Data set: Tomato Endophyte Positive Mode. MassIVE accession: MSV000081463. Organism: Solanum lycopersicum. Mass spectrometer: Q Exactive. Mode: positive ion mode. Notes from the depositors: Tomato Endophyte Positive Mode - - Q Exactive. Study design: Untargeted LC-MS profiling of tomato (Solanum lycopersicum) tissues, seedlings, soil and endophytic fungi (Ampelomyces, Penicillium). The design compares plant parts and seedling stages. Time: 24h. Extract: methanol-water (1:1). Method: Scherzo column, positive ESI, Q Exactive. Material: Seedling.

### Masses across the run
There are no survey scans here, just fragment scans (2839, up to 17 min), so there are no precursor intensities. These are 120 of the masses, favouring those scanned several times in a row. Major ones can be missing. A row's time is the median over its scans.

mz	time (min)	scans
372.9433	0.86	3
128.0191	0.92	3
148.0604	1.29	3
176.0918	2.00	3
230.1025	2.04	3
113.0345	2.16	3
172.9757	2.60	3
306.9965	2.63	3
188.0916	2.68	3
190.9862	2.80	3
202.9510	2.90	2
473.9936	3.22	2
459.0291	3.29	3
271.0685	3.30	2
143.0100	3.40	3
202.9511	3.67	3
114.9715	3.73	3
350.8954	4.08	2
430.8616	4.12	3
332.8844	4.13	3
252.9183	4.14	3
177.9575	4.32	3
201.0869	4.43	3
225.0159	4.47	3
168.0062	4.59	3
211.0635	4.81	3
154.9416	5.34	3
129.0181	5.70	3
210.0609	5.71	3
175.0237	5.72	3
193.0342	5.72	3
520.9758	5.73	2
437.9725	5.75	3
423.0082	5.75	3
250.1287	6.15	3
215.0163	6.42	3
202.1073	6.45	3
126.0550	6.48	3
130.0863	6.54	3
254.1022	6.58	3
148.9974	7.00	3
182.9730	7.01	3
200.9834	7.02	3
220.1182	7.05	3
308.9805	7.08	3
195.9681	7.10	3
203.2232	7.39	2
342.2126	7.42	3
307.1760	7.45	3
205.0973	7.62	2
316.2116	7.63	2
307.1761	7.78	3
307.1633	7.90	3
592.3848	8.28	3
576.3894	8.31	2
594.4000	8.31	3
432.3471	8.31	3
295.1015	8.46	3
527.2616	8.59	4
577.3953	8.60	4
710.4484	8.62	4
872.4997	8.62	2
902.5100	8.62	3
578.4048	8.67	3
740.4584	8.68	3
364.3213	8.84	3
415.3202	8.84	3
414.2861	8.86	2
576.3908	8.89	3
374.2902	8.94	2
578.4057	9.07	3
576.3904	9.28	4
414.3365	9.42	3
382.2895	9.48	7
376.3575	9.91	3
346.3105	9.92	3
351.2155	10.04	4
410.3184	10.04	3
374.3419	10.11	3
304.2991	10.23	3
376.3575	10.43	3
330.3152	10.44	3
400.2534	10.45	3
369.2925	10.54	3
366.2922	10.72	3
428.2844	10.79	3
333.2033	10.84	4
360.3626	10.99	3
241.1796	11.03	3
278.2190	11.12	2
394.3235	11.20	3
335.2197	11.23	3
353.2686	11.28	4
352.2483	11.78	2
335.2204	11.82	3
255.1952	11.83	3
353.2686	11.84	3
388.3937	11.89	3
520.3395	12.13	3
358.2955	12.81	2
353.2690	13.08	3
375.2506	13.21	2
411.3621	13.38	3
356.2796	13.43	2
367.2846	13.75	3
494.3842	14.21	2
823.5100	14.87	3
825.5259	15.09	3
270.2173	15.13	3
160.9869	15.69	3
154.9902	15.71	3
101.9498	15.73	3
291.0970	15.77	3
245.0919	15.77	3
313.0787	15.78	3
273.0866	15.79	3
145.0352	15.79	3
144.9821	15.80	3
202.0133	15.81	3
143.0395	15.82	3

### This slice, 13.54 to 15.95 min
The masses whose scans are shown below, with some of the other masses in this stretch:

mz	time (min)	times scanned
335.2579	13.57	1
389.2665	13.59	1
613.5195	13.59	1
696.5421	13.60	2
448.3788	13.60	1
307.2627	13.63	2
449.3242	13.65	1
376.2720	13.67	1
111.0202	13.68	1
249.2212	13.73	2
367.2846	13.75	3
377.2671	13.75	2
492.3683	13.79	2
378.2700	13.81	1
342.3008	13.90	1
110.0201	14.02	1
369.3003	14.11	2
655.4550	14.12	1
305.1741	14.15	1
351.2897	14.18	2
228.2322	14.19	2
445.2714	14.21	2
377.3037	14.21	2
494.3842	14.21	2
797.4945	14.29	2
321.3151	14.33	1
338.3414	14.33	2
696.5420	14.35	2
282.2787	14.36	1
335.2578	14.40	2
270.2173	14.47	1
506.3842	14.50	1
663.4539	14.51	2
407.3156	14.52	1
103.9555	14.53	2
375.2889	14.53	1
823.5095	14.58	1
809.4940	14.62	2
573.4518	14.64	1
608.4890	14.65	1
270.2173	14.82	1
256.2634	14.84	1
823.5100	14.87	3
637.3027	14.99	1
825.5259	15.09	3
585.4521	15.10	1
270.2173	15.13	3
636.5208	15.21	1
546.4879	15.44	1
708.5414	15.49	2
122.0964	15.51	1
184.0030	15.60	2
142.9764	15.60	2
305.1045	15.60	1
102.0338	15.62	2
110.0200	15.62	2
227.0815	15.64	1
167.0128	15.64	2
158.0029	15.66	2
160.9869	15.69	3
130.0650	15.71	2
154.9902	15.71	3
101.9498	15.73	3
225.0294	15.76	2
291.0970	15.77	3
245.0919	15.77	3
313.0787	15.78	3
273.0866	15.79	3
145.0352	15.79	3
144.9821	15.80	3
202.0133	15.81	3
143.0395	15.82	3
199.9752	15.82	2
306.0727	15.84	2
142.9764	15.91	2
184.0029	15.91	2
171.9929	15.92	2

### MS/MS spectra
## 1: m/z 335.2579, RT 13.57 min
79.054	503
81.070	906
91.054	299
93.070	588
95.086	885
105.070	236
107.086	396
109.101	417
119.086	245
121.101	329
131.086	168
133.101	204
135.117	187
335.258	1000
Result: Tentatively the lipid MG 18:3 (C21H36O4, [M+H-H2O]+). Estimated probability 0.68.
Peaks: 79.054: C6H7+; 81.070: C6H9+; 91.054: C7H7+; 93.070: C7H9+; 95.086: C7H11+; 105.070: C8H9+; 107.086: C8H11+; 109.101: C8H13+; 119.086: C9H11+; 121.101: C9H13+; 131.086: C10H11+; 133.101: C10H13+; 135.117: C10H15+; 335.258: precursor

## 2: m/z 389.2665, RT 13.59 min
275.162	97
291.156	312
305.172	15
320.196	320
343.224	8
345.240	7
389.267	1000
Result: Likely formula C22H38O4 ([M+Na]+, ion C22H38NaO4+). Estimated probability 0.83.
Peaks: 275.162: C15H24NaO3+; 291.156: C15H24NaO4+ loss of C7H14; 305.172: C16H26NaO4+ loss of C6H12; 389.267: precursor

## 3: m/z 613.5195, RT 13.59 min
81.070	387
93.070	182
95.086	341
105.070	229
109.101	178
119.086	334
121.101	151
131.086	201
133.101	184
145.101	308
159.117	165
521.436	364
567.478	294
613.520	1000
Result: Tentatively the lipid FA 18:3 ethyl ester (C20H34O2, [2M+H]+). Another ion of the same compound would help confirm this. Estimated probability 0.58.
Peaks: 81.070: C6H9+; 93.070: C7H9+; 95.086: C7H11+; 105.070: C8H9+; 109.101: C8H13+; 119.086: C9H11+; 121.101: C9H13+; 131.086: C10H11+; 133.101: C10H13+; 145.101: C11H13+; 159.117: C12H15+; 567.478: C38H63O3+ loss of C2H6O; 613.520: precursor

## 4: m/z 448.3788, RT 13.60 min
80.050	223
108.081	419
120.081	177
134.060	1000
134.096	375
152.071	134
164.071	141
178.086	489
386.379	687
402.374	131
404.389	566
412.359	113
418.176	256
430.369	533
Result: Likely formula C28H49NO3 ([M+H]+, ion C28H50NO3+). Estimated probability 0.91.
Peaks: 80.050: C5H6N+; 108.081: C7H10N+; 120.081: C8H10N+; 134.060: C8H8NO+; 134.096: C9H12N+; 152.071: C8H10NO2+; 164.071: C9H10NO2+; 178.086: C10H12NO2+; 386.379: C27H48N+ loss of CH2O3; 402.374: C27H48NO+ loss of CH2O2; 404.389: C27H50NO+ loss of CO2; 412.359: C28H46NO+ loss of 2 H2O; 430.369: C28H48NO2+ loss of H2O

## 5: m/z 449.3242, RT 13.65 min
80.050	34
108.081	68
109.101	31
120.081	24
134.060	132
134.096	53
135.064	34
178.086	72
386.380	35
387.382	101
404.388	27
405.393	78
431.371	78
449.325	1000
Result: By mass alone: 134.096 C9H12N+, 120.081 C8H10N+, 109.101 C8H13+, 108.081 C7H10N+, 80.050 C5H6N+. Often a marker: 120.081 (phenylalanine immonium); isomers are possible.

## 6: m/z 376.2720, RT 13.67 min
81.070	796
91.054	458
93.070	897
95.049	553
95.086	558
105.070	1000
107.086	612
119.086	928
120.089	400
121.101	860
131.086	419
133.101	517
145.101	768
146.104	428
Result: By mass alone: 145.101 C11H13+, 133.101 C10H13+, 131.086 C10H11+, 121.101 C9H13+, 119.086 C9H11+, 107.086 C8H11+, 105.070 C8H9+, 95.086 C7H11+, 95.049 C6H7O+, 93.070 C7H9+, 91.054 C7H7+, 81.070 C6H9+. Often a marker: 91.054 (benzyl or tropylium); isomers are possible.

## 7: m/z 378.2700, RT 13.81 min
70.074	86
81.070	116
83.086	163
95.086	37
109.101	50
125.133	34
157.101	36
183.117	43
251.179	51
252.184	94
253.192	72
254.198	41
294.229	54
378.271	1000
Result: By mass alone: 157.101 C12H13+, 125.133 C9H17+, 109.101 C8H13+, 95.086 C7H11+, 83.086 C6H11+, 81.070 C6H9+.

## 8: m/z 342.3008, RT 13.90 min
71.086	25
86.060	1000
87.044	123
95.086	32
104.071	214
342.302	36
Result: Level 2: GABA-C16:0 | C20H39NO3 | [M+H]+ | CCCCCCCCCCCCCCCC(=O)NCCCC(=O)O Alternative with the same formula: N-Stearoylglycine.
Peaks: 71.086: C5H11+; 86.060: C4H8NO+; 87.044: C4H7O2+; 95.086: C7H11+; 104.071: C4H10NO2+; 342.302: precursor

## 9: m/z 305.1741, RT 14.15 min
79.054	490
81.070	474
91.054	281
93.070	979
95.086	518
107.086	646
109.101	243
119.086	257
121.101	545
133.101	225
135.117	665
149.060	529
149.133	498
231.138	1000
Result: The ion is C18H25O4+. Estimated probability 0.99.
Peaks: 79.054: C6H7+; 81.070: C6H9+; 91.054: C7H7+; 93.070: C7H9+; 95.086: C7H11+; 107.086: C8H11+; 109.101: C8H13+; 119.086: C9H11+; 121.101: C9H13+; 133.101: C10H13+; 135.117: C10H15+; 149.060: C9H9O2+; 149.133: C11H17+; 231.138: C15H19O2+ loss of C3H6O2

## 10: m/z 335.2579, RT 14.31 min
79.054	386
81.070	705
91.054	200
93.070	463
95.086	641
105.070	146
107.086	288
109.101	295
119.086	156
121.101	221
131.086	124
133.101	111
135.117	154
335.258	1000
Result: The ion is C21H35O3+. Estimated probability 1.00.
Peaks: 79.054: C6H7+; 81.070: C6H9+; 91.054: C7H7+; 93.070: C7H9+; 95.086: C7H11+; 105.070: C8H9+; 107.086: C8H11+; 109.101: C8H13+; 119.086: C9H11+; 121.101: C9H13+; 131.086: C10H11+; 133.101: C10H13+; 135.117: C10H15+; 335.258: precursor

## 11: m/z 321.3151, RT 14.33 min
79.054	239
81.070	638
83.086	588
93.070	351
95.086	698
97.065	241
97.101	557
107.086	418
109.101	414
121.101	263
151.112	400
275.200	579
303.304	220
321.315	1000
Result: The ion is C22H41O+. Estimated probability 0.97.
Peaks: 79.054: C6H7+; 81.070: C6H9+; 83.086: C6H11+; 93.070: C7H9+; 95.086: C7H11+; 97.065: C6H9O+; 97.101: C7H13+; 107.086: C8H11+; 109.101: C8H13+; 121.101: C9H13+; 151.112: C10H15O+; 303.304: C22H39+ loss of H2O; 321.315: precursor

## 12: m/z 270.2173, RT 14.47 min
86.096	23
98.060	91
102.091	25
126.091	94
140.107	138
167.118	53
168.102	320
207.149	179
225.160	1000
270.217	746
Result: Likely formula C14H27N3O2 ([M+H]+, ion C14H28N3O2+). Estimated probability 0.90.
Peaks: 98.060: C5H8NO+; 126.091: C7H12NO+; 140.107: C8H14NO+; 167.118: C9H15N2O+; 168.102: C9H14NO2+; 207.149: C12H19N2O+; 225.160: C12H21N2O2+ loss of C2H7N; 270.217: precursor

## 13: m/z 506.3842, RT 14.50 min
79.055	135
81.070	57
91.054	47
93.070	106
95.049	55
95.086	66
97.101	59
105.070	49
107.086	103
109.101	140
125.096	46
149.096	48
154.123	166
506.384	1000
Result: The ion is C30H52NO5+. Estimated probability 0.97.
Peaks: 79.055: C6H7+; 81.070: C6H9+; 91.054: C7H7+; 93.070: C7H9+; 95.049: C6H7O+; 95.086: C7H11+; 97.101: C7H13+; 105.070: C8H9+; 107.086: C8H11+; 109.101: C8H13+; 125.096: C8H13O+; 149.096: C10H13O+; 154.123: C9H16NO+; 506.384: precursor

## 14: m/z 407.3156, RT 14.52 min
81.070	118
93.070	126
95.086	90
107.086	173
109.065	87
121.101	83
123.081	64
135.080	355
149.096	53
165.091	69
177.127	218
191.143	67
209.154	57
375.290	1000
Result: The ion is C25H43O4+. Estimated probability 0.97.
Peaks: 81.070: C6H9+; 93.070: C7H9+; 95.086: C7H11+; 107.086: C8H11+; 109.065: C7H9O+; 121.101: C9H13+; 123.081: C8H11O+; 135.080: C9H11O+; 149.096: C10H13O+; 165.091: C10H13O2+; 177.127: C12H17O+; 191.143: C13H19O+; 209.154: C13H21O2+; 375.290: C24H39O3+ loss of CH4O

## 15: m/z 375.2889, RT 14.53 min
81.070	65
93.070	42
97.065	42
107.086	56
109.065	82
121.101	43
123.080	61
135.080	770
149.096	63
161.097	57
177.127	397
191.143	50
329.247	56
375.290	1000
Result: The ion is C24H39O3+. Estimated probability 0.96. Likely class: Fatty Acyls.
Peaks: 81.070: C6H9+; 93.070: C7H9+; 97.065: C6H9O+; 107.086: C8H11+; 109.065: C7H9O+; 121.101: C9H13+; 123.080: C8H11O+; 135.080: C9H11O+; 149.096: C10H13O+; 161.097: C11H13O+; 177.127: C12H17O+; 191.143: C13H19O+; 329.247: C22H33O2+ loss of C2H6O; 375.290: precursor

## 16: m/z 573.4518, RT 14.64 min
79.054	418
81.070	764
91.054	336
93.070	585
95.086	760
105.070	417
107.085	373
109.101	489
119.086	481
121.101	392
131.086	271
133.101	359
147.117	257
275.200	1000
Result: The ion is C36H61O5+. Estimated probability 0.97.
Peaks: 79.054: C6H7+; 81.070: C6H9+; 91.054: C7H7+; 93.070: C7H9+; 95.086: C7H11+; 105.070: C8H9+; 107.085: C8H11+; 109.101: C8H13+; 119.086: C9H11+; 121.101: C9H13+; 131.086: C10H11+; 133.101: C10H13+; 147.117: C11H15+; 275.200: C18H27O2+

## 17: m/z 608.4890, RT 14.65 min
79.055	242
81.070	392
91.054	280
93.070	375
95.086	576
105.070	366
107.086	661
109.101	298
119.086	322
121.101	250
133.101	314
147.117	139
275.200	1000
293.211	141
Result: Best ion formula, uncertain: C36H66NO6+.
Peaks: 79.055: C6H7+; 81.070: C6H9+; 91.054: C7H7+; 93.070: C7H9+; 95.086: C7H11+; 105.070: C8H9+; 107.086: C8H11+; 109.101: C8H13+; 119.086: C9H11+; 121.101: C9H13+; 133.101: C10H13+; 147.117: C11H15+; 275.200: C18H27O2+; 293.211: C18H29O3+

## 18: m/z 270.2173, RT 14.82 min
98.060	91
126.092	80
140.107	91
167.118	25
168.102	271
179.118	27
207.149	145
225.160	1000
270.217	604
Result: Likely formula C14H27N3O2 ([M+H]+, ion C14H28N3O2+). Estimated probability 0.90.
Peaks: 98.060: C5H8NO+; 126.092: C7H12NO+; 140.107: C8H14NO+; 168.102: C9H14NO2+; 207.149: C12H19N2O+; 225.160: C12H21N2O2+ loss of C2H7N; 270.217: precursor

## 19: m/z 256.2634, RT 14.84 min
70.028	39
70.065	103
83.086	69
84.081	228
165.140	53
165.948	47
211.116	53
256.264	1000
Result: The ion is C16H34NO+. Estimated probability 0.99.
Peaks: 70.065: C4H8N+; 83.086: C6H11+; 84.081: C5H10N+; 256.264: precursor

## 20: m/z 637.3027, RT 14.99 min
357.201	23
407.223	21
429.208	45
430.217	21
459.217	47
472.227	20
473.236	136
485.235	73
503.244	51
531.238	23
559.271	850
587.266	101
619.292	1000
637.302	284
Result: Likely formula C37H40N4O6 ([M+H]+, ion C37H41N4O6+). Estimated probability 0.96. Likely class: Tetrapyrroles and derivatives.
Peaks: 559.271: C35H35N4O3+ loss of C2H6O3; 587.266: C36H35N4O4+; 619.292: C37H39N4O5+ loss of H2O; 637.302: precursor

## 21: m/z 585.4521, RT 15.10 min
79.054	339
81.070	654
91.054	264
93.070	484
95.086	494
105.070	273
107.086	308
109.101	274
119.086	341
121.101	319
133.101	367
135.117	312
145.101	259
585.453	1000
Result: The ion is C37H61O5+. Estimated probability 0.96.
Peaks: 79.054: C6H7+; 81.070: C6H9+; 91.054: C7H7+; 93.070: C7H9+; 95.086: C7H11+; 105.070: C8H9+; 107.086: C8H11+; 109.101: C8H13+; 119.086: C9H11+; 121.101: C9H13+; 133.101: C10H13+; 135.117: C10H15+; 145.101: C11H13+; 585.453: precursor

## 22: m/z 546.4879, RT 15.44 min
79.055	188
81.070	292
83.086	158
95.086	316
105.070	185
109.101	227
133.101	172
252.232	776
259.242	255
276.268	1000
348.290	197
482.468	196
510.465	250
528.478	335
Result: Tentatively the lipid Cer 35:3;O3 (C35H65NO4, [M+H-H2O]+). Estimated probability 0.73.
Peaks: 79.055: C6H7+; 81.070: C6H9+; 83.086: C6H11+; 95.086: C7H11+; 105.070: C8H9+; 109.101: C8H13+; 133.101: C10H13+; 252.232: C16H30NO+; 259.242: C19H31+; 276.268: C19H34N+; 348.290: C22H38NO2+; 510.465: C35H60NO+ loss of 2 H2O; 528.478: C35H62NO2+ loss of H2O

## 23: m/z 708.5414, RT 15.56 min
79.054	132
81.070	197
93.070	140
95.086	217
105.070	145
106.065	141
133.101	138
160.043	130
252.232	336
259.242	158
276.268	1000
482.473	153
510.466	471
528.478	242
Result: [M+H]+ of HexCer 35:4;O2, C41H73NO8. Estimated probability 0.92.
Peaks: 79.054: C6H7+; 81.070: C6H9+; 93.070: C7H9+; 95.086: C7H11+; 105.070: C8H9+; 106.065: C7H8N+; 133.101: C10H13+; 252.232: C16H30NO+; 259.242: C19H31+; 276.268: C19H34N+; 482.473: C34H60N+; 510.466: C35H60NO+; 528.478: C35H62NO2+

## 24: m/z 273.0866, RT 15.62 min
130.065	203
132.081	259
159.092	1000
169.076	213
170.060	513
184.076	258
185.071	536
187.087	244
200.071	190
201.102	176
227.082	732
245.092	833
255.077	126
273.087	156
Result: The ion is C14H13N2O4+. Estimated probability 0.96. Likely class: Carboxylic acids and derivatives.
Peaks: 130.065: C9H8N+; 132.081: C9H10N+; 159.092: C10H11N2+; 169.076: C11H9N2+; 170.060: C11H8NO+; 184.076: C12H10NO+ loss of C2H3NO3; 185.071: C11H9N2O+ loss of C3H4O3; 187.087: C11H11N2O+ loss of C3H2O3; 200.071: C12H10NO2+ loss of C2H3NO2; 201.102: C12H13N2O+ loss of C2O3; 227.082: C13H11N2O2+ loss of CH2O2; 245.092: C13H13N2O3+ loss of CO; 255.077: C14H11N2O3+ loss of H2O; 273.087: precursor

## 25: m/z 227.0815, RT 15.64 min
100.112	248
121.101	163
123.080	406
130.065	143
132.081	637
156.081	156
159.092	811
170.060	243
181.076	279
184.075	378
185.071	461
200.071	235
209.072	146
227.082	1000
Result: Precursor ion composition C13H11N2O2+; no structure assigned.
Peaks: 130.065: C9H8N+ loss of C4H3NO2; 156.081: C11H10N+ loss of C2HNO2; 170.060: C11H8NO+ loss of C2H3NO; 181.076: C12H9N2+ loss of CH2O2; 184.075: C12H10NO+ loss of HNCO; 185.071: C11H9N2O+ loss of C2H2O; 200.071: C12H10NO2+ loss of HCN; 209.072: C13H9N2O+ loss of H2O; 227.082: precursor

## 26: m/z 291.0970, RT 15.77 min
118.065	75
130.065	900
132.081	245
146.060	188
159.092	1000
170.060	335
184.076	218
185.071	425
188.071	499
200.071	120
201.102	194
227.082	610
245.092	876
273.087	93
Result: Tentatively Malonyltryptophan, O=C(O)CC(=O)NC(Cc1c[nH]c2ccccc12)C(=O)O (C14H14N2O5, [M+H]+). Estimated probability 0.52. Likely class: Carboxylic acids and derivatives.
Peaks: 118.065: C8H8N+; 130.065: C9H8N+; 132.081: C9H10N+; 146.060: C9H8NO+; 159.092: C10H11N2+; 170.060: C11H8NO+; 184.076: C12H10NO+; 185.071: C11H9N2O+; 188.071: C11H10NO2+; 200.071: C12H10NO2+ loss of C2H5NO3; 201.102: C12H13N2O+ loss of C2H2O4; 227.082: C13H11N2O2+ loss of CH2O2 + H2O; 245.092: C13H13N2O3+ loss of CH2O2; 273.087: C14H13N2O4+ loss of H2O
Candidates for C14H14N2O5 [M+H]+, with the chance of each: Malonyltryptophan, O=C(O)CC(=O)NC(Cc1c[nH]c2ccccc12)C(=O)O (0.52); not listed (0.48)

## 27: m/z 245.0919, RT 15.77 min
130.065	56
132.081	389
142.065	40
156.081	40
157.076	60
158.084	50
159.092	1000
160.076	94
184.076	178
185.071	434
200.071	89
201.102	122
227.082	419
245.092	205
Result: The ion is C13H13N2O3+. Estimated probability 1.00.
Peaks: 130.065: C9H8N+; 132.081: C9H10N+; 156.081: C11H10N+ loss of C2H3NO3; 157.076: C10H9N2+ loss of C3H4O3; 159.092: C10H11N2+ loss of C3H2O3; 160.076: C10H10NO+ loss of C3H3NO2; 184.076: C12H10NO+ loss of CH3NO2; 185.071: C11H9N2O+ loss of C2H4O2; 200.071: C12H10NO2+ loss of CH3NO; 201.102: C12H13N2O+ loss of CO2; 227.082: C13H11N2O2+ loss of H2O; 245.092: precursor

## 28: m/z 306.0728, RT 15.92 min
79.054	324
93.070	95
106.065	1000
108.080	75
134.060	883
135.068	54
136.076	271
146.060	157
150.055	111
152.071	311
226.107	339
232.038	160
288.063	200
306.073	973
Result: Ranked ion formulas (unconfirmed): C11H17NO7P+ 0.88. If right, neutral C11H16NO7P, [M+H]+. Under C11H17NO7P+: fragments: 288.063 C11H15NO6P+, 232.038 C8H11NO5P+, 226.107 C11H16NO4+, 152.071 C8H10NO2+, 150.055 C8H8NO2+, 146.060 C9H8NO+, 136.076 C8H10NO+, 134.060 C8H8NO+, 108.080 C7H10N+, 106.065 C7H8N+, 93.070 C7H9+, 79.054 C6H7+. Mass differences fit H2O to 288.063, HPO3 to 226.107.

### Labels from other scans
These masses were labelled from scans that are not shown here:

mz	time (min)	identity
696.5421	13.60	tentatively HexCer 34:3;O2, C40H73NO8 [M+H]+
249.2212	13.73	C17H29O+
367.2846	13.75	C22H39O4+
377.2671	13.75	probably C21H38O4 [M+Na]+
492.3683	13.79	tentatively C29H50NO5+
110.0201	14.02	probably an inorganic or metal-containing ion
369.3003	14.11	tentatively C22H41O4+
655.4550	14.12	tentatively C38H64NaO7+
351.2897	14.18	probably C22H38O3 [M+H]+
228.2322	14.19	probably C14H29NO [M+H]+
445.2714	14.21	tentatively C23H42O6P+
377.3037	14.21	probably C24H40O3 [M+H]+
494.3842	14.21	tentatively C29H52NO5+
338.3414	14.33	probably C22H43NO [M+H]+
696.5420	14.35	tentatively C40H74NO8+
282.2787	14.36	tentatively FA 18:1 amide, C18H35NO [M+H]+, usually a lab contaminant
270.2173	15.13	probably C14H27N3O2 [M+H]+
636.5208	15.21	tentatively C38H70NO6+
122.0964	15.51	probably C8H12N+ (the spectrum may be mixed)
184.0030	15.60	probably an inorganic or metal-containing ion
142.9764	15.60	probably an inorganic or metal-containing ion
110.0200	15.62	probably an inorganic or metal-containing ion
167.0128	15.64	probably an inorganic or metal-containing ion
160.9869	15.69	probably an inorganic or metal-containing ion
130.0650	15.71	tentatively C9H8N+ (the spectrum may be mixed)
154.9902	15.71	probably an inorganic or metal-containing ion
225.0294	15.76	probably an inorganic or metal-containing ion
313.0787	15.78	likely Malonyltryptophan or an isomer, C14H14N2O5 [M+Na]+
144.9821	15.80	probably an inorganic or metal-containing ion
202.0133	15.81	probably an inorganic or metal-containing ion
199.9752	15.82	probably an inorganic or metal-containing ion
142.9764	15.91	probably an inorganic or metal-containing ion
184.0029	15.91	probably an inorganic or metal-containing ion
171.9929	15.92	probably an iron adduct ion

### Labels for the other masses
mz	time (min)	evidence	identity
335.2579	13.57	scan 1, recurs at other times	tentatively MG 18:3, C21H36O4 [M+H-H2O]+ (perhaps background, or a peak's tail)
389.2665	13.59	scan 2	probably C22H38O4 [M+Na]+
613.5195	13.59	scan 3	tentatively FA 18:3 ethyl ester, C20H34O2 [2M+H]+
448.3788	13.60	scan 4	probably C28H49NO3 [M+H]+
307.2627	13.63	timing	probably [M+H]+ of the molecule that gives 613.5195 (tentatively FA 18:3 ethyl ester)
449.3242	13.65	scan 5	unassigned
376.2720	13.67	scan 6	unassigned
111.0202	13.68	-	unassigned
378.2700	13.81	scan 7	unassigned
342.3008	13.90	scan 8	putatively GABA-C16:0 or an isomer, C20H39NO3 [M+H]+
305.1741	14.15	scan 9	C18H25O4+
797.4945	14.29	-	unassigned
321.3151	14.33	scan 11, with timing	probably [M+H-NH3]+ of the molecule that gives 338.3414 (C22H43NO)
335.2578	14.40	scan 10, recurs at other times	C21H35O3+ (perhaps background, or a peak's tail)
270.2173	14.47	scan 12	probably C14H27N3O2 [M+H]+
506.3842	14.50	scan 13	C30H52NO5+
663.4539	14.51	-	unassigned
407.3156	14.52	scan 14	C25H43O4+
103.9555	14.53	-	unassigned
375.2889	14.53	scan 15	C24H39O3+
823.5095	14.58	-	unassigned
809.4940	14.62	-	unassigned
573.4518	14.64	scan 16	C36H61O5+
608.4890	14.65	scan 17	tentatively C36H66NO6+
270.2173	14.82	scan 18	probably C14H27N3O2 [M+H]+
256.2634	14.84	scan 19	C16H34NO+
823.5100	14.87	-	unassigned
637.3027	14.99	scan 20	probably C37H40N4O6 [M+H]+
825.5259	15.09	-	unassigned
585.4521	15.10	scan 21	C37H61O5+
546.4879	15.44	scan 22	tentatively Cer 35:3;O3, C35H65NO4 [M+H-H2O]+
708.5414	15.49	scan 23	HexCer 35:4;O2, C41H73NO8 [M+H]+
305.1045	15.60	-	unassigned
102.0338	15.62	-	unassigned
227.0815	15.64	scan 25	C13H11N2O2+
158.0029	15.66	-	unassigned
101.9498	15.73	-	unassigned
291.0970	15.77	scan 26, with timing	probably [M+H]+ of the molecule that gives 313.0787 (likely Malonyltryptophan or an isomer)
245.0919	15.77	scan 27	C13H13N2O3+
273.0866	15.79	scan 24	C14H13N2O4+
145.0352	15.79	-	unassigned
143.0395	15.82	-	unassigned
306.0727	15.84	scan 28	unassigned

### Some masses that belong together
- At 13.59 min, 2 masses probably come from one molecule, tentatively FA 18:3 ethyl ester (C20H34O2): 613.5195 [2M+H]+ and 307.2627 [M+H]+.
- At 14.33 min, 2 masses probably come from one molecule, C22H43NO: 338.3414 [M+H]+ and 321.3151 [M+H-NH3]+.
- At 15.78 min, 2 masses probably come from one molecule, likely Malonyltryptophan or an isomer (C14H14N2O5): 313.0787 [M+Na]+ and 291.0970 [M+H]+.